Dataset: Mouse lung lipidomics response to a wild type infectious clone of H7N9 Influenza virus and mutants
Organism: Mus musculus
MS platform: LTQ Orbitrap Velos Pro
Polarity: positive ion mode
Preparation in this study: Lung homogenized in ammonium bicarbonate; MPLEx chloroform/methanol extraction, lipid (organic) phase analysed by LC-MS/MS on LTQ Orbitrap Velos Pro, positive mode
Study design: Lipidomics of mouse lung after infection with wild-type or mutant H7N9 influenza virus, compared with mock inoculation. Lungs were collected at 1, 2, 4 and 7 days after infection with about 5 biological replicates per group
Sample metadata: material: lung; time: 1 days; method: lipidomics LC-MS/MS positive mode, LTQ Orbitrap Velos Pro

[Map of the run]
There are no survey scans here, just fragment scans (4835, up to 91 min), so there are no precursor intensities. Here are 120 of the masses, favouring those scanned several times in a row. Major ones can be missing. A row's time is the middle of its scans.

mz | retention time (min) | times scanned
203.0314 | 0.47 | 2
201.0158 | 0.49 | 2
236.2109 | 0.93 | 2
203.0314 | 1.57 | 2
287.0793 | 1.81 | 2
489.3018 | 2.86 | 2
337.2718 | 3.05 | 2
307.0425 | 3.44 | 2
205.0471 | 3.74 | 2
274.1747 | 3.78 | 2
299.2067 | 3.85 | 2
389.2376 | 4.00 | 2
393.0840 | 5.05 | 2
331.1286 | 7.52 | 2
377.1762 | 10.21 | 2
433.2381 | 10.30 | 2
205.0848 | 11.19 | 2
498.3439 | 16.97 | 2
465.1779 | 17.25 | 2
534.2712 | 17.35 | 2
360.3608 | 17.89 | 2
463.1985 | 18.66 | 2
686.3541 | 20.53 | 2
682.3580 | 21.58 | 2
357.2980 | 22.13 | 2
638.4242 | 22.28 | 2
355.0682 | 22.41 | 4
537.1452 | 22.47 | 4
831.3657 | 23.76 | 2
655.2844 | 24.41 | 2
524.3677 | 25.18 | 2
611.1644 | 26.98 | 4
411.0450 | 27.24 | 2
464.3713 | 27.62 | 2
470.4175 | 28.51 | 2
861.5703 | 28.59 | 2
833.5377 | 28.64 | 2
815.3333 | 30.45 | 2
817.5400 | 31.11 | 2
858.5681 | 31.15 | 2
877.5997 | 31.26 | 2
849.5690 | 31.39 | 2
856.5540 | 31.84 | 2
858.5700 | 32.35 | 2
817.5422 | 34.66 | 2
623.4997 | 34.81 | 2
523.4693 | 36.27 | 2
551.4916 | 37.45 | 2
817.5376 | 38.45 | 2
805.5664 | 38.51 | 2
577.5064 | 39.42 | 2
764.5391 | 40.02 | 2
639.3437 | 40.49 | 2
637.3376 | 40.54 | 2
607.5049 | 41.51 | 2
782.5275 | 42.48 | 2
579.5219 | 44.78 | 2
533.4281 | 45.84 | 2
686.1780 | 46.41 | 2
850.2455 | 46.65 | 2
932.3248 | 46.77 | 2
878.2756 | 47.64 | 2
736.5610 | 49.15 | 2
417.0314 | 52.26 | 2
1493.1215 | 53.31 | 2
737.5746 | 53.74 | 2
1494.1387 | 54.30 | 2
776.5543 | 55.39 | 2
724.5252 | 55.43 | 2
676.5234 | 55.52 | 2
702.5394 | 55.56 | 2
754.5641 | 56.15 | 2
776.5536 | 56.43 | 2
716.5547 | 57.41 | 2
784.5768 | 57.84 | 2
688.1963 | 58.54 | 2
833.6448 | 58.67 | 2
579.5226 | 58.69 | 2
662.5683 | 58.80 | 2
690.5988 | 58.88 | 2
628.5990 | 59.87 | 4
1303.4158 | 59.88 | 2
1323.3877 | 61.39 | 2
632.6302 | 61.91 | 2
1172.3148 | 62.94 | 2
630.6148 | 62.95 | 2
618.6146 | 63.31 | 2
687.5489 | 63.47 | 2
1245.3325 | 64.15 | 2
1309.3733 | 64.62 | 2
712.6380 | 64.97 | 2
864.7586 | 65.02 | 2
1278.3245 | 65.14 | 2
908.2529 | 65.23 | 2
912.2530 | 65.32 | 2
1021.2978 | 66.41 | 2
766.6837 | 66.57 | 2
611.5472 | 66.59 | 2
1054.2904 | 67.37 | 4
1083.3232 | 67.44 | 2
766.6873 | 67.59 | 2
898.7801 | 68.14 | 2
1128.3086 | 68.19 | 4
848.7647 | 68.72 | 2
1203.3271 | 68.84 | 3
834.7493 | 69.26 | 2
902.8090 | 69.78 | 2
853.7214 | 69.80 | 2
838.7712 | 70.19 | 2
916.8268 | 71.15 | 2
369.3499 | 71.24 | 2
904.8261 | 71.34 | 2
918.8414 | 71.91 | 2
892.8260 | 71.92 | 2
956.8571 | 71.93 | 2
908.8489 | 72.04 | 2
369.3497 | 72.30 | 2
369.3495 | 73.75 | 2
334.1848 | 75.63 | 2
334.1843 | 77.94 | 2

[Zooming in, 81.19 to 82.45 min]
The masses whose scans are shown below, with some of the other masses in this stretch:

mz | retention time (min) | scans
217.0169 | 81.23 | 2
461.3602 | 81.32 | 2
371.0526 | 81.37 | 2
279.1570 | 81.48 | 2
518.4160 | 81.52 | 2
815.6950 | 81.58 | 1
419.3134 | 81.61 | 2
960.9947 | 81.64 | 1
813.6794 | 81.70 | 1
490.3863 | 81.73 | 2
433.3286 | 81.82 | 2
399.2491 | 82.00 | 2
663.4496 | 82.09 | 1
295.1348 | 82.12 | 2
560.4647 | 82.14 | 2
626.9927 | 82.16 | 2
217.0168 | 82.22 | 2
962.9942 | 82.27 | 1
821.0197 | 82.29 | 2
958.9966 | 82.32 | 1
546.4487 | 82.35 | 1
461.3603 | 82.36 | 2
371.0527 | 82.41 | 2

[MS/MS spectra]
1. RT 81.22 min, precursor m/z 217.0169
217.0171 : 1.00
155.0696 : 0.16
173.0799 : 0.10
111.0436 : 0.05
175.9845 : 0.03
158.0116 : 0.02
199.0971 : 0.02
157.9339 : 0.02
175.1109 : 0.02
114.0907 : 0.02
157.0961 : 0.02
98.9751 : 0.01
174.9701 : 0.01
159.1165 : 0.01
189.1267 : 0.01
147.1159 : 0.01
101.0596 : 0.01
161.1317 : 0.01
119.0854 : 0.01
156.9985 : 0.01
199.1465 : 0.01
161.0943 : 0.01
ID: Low-mass fragments fit 111.0436 C6H7O2+. Formula: undetermined. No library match.

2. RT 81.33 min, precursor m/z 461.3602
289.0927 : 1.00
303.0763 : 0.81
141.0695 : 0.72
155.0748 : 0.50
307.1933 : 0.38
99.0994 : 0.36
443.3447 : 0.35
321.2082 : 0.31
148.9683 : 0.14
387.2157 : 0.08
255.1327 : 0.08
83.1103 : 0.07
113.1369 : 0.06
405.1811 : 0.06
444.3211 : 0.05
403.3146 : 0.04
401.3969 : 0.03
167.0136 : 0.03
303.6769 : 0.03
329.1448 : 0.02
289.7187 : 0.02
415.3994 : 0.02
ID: Composition C29H49O4+; not identified further. A better scan would help confirm this. Some main peaks are unassigned, so the spectrum may be mixed.

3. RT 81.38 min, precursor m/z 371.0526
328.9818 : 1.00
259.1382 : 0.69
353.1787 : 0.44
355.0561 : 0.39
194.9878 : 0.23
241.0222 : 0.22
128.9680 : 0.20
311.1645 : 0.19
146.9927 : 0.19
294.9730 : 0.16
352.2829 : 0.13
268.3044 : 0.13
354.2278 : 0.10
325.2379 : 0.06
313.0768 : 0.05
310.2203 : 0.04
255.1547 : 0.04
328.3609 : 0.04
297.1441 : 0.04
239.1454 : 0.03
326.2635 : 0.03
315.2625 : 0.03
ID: Likely metal adduct ion. A better scan would help confirm this. Estimated probability 0.76.

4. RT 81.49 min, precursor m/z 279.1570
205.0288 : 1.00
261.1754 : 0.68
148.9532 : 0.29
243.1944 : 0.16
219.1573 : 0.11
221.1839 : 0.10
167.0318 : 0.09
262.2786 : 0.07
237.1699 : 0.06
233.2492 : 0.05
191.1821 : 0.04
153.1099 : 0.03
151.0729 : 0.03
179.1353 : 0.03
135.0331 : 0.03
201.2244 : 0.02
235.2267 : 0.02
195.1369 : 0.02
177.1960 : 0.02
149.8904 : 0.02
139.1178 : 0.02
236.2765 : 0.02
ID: Composition C16H23O4+; not identified further. A better scan would help confirm this. Some main peaks are unassigned, so the spectrum may be mixed.

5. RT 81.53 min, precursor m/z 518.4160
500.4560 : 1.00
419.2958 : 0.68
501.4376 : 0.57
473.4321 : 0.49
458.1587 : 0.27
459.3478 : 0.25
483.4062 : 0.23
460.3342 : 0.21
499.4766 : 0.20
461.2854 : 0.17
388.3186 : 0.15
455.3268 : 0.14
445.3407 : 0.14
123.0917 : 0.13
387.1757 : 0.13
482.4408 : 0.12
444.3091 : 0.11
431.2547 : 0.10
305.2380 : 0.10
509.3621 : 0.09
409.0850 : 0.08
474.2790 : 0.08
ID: Best ion formula, uncertain: C32H56NO4+. A better scan would help confirm this. Some main peaks are unassigned, so the spectrum may be mixed.

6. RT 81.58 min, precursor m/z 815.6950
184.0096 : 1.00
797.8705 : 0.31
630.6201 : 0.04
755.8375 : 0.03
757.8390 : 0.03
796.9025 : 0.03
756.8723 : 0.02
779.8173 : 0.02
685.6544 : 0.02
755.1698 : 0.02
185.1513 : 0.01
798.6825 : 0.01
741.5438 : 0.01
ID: Best ion formula, uncertain: C47H96N2O6P+. A better scan would help confirm this. Some main peaks are unassigned, so the spectrum may be mixed.

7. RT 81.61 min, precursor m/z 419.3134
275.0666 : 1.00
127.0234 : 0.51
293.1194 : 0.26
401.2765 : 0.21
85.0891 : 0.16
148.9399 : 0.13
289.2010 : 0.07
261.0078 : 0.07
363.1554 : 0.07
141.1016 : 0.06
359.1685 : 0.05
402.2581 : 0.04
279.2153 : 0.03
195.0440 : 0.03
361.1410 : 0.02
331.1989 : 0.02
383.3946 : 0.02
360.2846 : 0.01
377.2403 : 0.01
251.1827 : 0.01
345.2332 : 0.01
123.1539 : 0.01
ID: Best ion formula, uncertain: C26H43O4+. A better scan would help confirm this. Some main peaks are unassigned, so the spectrum may be mixed.

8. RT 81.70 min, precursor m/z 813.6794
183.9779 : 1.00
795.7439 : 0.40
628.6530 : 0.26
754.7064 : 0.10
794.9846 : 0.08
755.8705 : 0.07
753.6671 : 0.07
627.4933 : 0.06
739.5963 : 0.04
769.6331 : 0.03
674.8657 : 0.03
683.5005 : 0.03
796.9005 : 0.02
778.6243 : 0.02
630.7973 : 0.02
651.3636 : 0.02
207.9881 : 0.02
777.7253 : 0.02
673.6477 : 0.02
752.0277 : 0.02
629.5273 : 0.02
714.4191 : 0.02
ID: Likely formula C47H93N2O6P ([M+H]+, ion C47H94N2O6P+). Estimated probability 0.78. Class: Sphingolipids. A better scan would help confirm this.

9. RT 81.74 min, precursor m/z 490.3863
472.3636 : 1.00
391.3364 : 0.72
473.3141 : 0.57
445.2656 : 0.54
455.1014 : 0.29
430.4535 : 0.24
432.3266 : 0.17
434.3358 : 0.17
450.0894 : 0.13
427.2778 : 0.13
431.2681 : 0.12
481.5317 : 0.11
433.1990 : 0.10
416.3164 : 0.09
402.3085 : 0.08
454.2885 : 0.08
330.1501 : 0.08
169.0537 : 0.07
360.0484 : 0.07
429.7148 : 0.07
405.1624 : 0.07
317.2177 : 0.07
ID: Best ion formula, uncertain: C30H52NO4+. Some main peaks are unassigned, so the spectrum may be mixed.

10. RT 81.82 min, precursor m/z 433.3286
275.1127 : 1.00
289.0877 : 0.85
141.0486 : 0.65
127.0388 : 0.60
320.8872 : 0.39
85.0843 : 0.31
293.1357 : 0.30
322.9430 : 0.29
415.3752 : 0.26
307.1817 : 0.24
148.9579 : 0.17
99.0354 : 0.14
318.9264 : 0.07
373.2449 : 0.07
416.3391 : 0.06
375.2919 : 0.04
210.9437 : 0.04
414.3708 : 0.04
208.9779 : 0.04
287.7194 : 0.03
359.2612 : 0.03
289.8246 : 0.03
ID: Best ion formula, uncertain: C27H45O4+. Some main peaks are unassigned, so the spectrum may be mixed.

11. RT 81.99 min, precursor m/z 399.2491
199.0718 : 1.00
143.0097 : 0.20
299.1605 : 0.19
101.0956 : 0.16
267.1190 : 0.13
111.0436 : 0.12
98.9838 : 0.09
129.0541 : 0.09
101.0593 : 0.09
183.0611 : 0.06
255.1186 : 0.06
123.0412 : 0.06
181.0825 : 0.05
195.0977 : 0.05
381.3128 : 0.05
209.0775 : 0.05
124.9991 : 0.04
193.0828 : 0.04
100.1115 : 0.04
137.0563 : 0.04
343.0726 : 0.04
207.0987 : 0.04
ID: Likely Tri(butoxyethyl)phosphate, CCCCOCCOP(=O)(OCCOCCCC)OCCOCCCC or a close isomer (C18H39O7P, [M+H]+). Estimated probability 0.87. Class: Organic phosphoric acids and derivatives.
Peak assignments:
- m/z 98.9838 H4O4P+
- m/z 101.0593 C5H9O2+
- m/z 101.0956 C6H13O+
- m/z 111.0436 C6H7O2+
- m/z 124.9991 C2H6O4P+
- m/z 129.0541 C6H9O3+
- m/z 143.0097 C2H8O5P+
- m/z 199.0718 C6H16O5P+
- m/z 299.1605 C12H28O6P+ loss of C6H12O
Candidates for C18H39O7P [M+H]+, with the chance of each:
- Tri(butoxyethyl)phosphate, CCCCOCCOP(=O)(OCCOCCCC)OCCOCCCC (0.44)
- none of these (0.56)

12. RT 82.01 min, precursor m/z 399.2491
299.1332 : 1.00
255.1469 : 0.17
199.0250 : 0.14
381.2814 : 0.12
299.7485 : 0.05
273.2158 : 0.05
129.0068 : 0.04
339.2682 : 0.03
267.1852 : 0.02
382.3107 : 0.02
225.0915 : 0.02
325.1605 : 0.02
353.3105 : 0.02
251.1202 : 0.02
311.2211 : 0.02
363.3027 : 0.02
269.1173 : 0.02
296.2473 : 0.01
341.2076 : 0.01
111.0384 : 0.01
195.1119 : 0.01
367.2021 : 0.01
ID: Composition C18H40O7P+; not identified further. A better scan would help confirm this. Some main peaks are unassigned, so the spectrum may be mixed.

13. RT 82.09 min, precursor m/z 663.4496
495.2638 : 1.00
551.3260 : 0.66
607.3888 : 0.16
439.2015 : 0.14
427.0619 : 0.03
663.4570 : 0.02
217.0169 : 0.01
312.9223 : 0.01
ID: Likely Tris(2,4-di-tert-butylphenyl)phosphate, CC(C)(C)c1ccc(OP(=O)(Oc2ccc(C(C)(C)C)cc2C(C)(C)C)Oc2ccc(C(C)(C)C)cc2C(C)(C)C)c(C(C)(C)C)c1 (C42H63O4P, [M+H]+). Estimated probability 0.80. Class: Organic phosphoric acids and derivatives.
Peak assignments:
- m/z 439.2015 C26H32O4P+
- m/z 495.2638 C30H40O4P+ loss of C12H24
- m/z 551.3260 C34H48O4P+ loss of C8H16
- m/z 607.3888 C38H56O4P+ loss of C4H8
- m/z 663.4570 precursor
Candidates for C42H63O4P [M+H]+, with the chance of each:
- Tris(2,4-di-tert-butylphenyl)phosphate, CC(C)(C)c1ccc(OP(=O)(Oc2ccc(C(C)(C)C)cc2C(C)(C)C)Oc2ccc(C(C)(C)C)cc2C(C)(C)C)c(C(C)(C)C)c1 (0.80)
- tris(3,5-ditert-butylphenyl) phosphate, CC(C)(C)c1cc(OP(=O)(Oc2cc(C(C)(C)C)cc(C(C)(C)C)c2)Oc2cc(C(C)(C)C)cc(C(C)(C)C)c2)cc(C(C)(C)C)c1 (0.04)
- none of these (0.16)

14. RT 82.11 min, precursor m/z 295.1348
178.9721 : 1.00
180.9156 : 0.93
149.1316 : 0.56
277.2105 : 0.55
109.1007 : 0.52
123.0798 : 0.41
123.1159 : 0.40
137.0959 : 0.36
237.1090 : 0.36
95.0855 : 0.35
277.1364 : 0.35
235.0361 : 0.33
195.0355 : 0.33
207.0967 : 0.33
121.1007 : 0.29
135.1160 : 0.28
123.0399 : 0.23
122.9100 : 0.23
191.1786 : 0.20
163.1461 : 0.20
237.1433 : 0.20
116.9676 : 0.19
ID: Likely siloxane background ion. A better scan would help confirm this. Estimated probability 0.93.

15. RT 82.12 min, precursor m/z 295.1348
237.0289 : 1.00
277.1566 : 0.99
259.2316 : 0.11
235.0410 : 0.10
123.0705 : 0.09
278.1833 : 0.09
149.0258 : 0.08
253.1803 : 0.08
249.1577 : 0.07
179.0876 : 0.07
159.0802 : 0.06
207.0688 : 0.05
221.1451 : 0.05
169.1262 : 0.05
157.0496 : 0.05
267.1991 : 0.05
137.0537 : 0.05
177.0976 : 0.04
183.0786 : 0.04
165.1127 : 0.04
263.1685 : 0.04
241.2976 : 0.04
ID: Likely siloxane background ion. A better scan would help confirm this. Estimated probability 0.93.

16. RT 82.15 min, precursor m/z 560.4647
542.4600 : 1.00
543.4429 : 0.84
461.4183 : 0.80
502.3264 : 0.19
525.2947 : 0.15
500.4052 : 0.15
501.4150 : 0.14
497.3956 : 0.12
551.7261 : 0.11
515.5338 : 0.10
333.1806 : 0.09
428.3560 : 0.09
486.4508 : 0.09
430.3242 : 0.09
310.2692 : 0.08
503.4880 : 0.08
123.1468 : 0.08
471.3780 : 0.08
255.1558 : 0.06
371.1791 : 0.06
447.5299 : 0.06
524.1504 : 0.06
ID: Best ion formula, uncertain: C35H62NO4+.

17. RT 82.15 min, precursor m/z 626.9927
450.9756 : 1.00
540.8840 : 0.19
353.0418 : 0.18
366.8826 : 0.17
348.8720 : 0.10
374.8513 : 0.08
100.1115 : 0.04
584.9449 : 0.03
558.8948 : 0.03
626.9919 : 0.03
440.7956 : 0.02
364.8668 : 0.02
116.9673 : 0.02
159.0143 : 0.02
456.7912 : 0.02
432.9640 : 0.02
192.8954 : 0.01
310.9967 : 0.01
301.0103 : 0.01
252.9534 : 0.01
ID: Likely inorganic or metal-containing ion. Estimated probability 0.80.

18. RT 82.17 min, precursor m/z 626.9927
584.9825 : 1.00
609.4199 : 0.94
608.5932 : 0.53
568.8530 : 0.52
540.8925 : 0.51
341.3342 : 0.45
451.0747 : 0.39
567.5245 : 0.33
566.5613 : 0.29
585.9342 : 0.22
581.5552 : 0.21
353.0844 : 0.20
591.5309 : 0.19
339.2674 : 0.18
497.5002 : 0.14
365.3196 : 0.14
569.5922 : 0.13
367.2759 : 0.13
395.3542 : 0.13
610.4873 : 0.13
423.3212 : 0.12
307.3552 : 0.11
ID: Likely inorganic or metal-containing ion. A better scan would help confirm this. Estimated probability 0.78.

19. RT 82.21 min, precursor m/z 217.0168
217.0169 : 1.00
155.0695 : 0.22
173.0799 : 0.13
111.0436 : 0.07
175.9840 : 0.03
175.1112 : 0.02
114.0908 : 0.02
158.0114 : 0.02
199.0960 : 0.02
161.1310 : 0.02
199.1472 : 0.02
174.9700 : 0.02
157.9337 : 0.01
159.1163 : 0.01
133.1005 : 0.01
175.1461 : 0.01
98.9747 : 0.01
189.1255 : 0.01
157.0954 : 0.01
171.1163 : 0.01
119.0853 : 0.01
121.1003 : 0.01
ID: Low-mass fragments fit 111.0436 C6H7O2+. Formula: undetermined. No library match.

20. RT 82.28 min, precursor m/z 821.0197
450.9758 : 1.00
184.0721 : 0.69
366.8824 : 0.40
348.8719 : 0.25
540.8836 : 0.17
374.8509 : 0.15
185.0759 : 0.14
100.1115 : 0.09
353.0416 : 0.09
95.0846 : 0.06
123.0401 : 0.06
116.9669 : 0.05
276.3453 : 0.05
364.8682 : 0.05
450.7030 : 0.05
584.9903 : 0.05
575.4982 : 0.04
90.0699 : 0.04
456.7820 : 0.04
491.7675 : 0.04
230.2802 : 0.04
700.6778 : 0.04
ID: Low-mass fragments fit 100.1115 C6H14N+, 95.0846 C7H11+. Formula: undetermined. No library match.

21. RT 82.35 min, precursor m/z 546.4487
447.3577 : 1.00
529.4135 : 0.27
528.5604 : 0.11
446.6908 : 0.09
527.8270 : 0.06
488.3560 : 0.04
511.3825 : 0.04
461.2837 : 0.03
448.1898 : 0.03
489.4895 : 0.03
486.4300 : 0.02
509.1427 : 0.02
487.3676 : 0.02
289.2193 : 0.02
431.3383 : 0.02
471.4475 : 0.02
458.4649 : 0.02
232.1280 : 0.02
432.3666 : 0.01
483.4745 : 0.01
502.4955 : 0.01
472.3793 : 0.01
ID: Best ion formula, uncertain: C34H60NO4+. A better scan would help confirm this.

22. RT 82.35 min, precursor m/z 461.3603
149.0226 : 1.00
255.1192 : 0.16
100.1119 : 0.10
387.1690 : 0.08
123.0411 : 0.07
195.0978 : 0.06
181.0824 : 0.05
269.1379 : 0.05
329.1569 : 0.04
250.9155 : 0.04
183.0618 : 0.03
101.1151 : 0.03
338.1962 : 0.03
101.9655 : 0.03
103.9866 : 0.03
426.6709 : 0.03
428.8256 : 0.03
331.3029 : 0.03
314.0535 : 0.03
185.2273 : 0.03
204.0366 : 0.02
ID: Best ion formula, uncertain: C29H49O4+. This ion alone may not settle the call. Estimated probability 0.67.
Peak assignments:
- m/z 149.0226 C8H5O3+

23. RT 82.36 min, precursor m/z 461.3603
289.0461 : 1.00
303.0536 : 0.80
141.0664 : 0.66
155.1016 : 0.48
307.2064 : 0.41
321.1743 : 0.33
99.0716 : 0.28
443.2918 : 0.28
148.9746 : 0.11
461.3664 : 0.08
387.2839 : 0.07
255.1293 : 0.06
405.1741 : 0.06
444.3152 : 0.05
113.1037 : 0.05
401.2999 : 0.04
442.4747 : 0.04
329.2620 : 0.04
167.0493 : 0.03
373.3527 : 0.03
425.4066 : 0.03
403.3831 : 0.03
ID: Composition C29H49O4+; not identified further. A better scan would help confirm this. Some main peaks are unassigned, so the spectrum may be mixed.

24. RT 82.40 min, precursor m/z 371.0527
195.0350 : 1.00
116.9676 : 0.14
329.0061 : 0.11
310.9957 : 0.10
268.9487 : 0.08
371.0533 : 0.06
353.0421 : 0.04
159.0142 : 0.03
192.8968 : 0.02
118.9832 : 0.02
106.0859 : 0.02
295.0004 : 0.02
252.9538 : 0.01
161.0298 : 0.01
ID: Likely metal adduct ion. Estimated probability 0.78.

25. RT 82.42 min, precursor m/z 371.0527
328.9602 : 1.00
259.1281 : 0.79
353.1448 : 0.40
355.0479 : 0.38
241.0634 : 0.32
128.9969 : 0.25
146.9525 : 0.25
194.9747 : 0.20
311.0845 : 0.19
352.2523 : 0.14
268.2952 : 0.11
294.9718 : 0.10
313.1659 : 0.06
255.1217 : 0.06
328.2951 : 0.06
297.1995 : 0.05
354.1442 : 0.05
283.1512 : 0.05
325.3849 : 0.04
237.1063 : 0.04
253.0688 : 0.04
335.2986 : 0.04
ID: Likely metal adduct ion. A better scan would help confirm this. Estimated probability 0.76.

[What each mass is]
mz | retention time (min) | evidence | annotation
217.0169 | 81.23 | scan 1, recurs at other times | unknown (perhaps background, or a peak's tail)
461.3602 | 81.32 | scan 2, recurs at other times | probably C29H49O4+ (the spectrum may be mixed) (perhaps background, or a peak's tail)
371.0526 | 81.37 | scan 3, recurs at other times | probably a metal adduct ion (perhaps background, or a peak's tail)
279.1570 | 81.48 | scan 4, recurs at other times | probably C16H23O4+ (the spectrum may be mixed) (perhaps background, or a peak's tail)
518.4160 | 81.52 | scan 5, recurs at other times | tentatively C32H56NO4+ (the spectrum may be mixed) (perhaps background, or a peak's tail)
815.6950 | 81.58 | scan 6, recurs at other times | tentatively C47H96N2O6P+ (the spectrum may be mixed) (perhaps background, or a peak's tail)
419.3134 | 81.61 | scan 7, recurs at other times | tentatively C26H43O4+ (the spectrum may be mixed) (perhaps background, or a peak's tail)
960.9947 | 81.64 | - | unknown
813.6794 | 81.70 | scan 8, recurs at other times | probably C47H93N2O6P [M+H]+ (perhaps background, or a peak's tail)
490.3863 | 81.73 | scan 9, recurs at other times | tentatively C30H52NO4+ (the spectrum may be mixed) (perhaps background, or a peak's tail)
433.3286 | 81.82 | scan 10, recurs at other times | tentatively C27H45O4+ (the spectrum may be mixed) (perhaps background, or a peak's tail)
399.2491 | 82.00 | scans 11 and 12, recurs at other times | likely Tri(butoxyethyl)phosphate or an isomer, C18H39O7P [M+H]+, usually a lab contaminant (perhaps background, or a peak's tail)
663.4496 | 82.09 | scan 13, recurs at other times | likely Tris(2,4-di-tert-butylphenyl)phosphate, C42H63O4P [M+H]+, usually a lab contaminant (perhaps background, or a peak's tail)
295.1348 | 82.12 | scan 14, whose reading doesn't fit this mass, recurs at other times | unknown (perhaps background, or a peak's tail)
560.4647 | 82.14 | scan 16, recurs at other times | tentatively C35H62NO4+ (perhaps background, or a peak's tail)
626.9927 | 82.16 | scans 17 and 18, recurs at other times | probably an inorganic or metal-containing ion (perhaps background, or a peak's tail)
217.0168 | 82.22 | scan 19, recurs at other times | unknown (perhaps background, or a peak's tail)
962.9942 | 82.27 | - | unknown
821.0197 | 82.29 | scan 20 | unknown
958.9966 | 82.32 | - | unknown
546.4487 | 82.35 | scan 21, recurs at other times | tentatively C34H60NO4+ (perhaps background, or a peak's tail)
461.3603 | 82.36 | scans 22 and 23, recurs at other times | tentatively C29H49O4+ (perhaps background, or a peak's tail)
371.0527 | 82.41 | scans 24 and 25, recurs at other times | probably a metal adduct ion (perhaps background, or a peak's tail)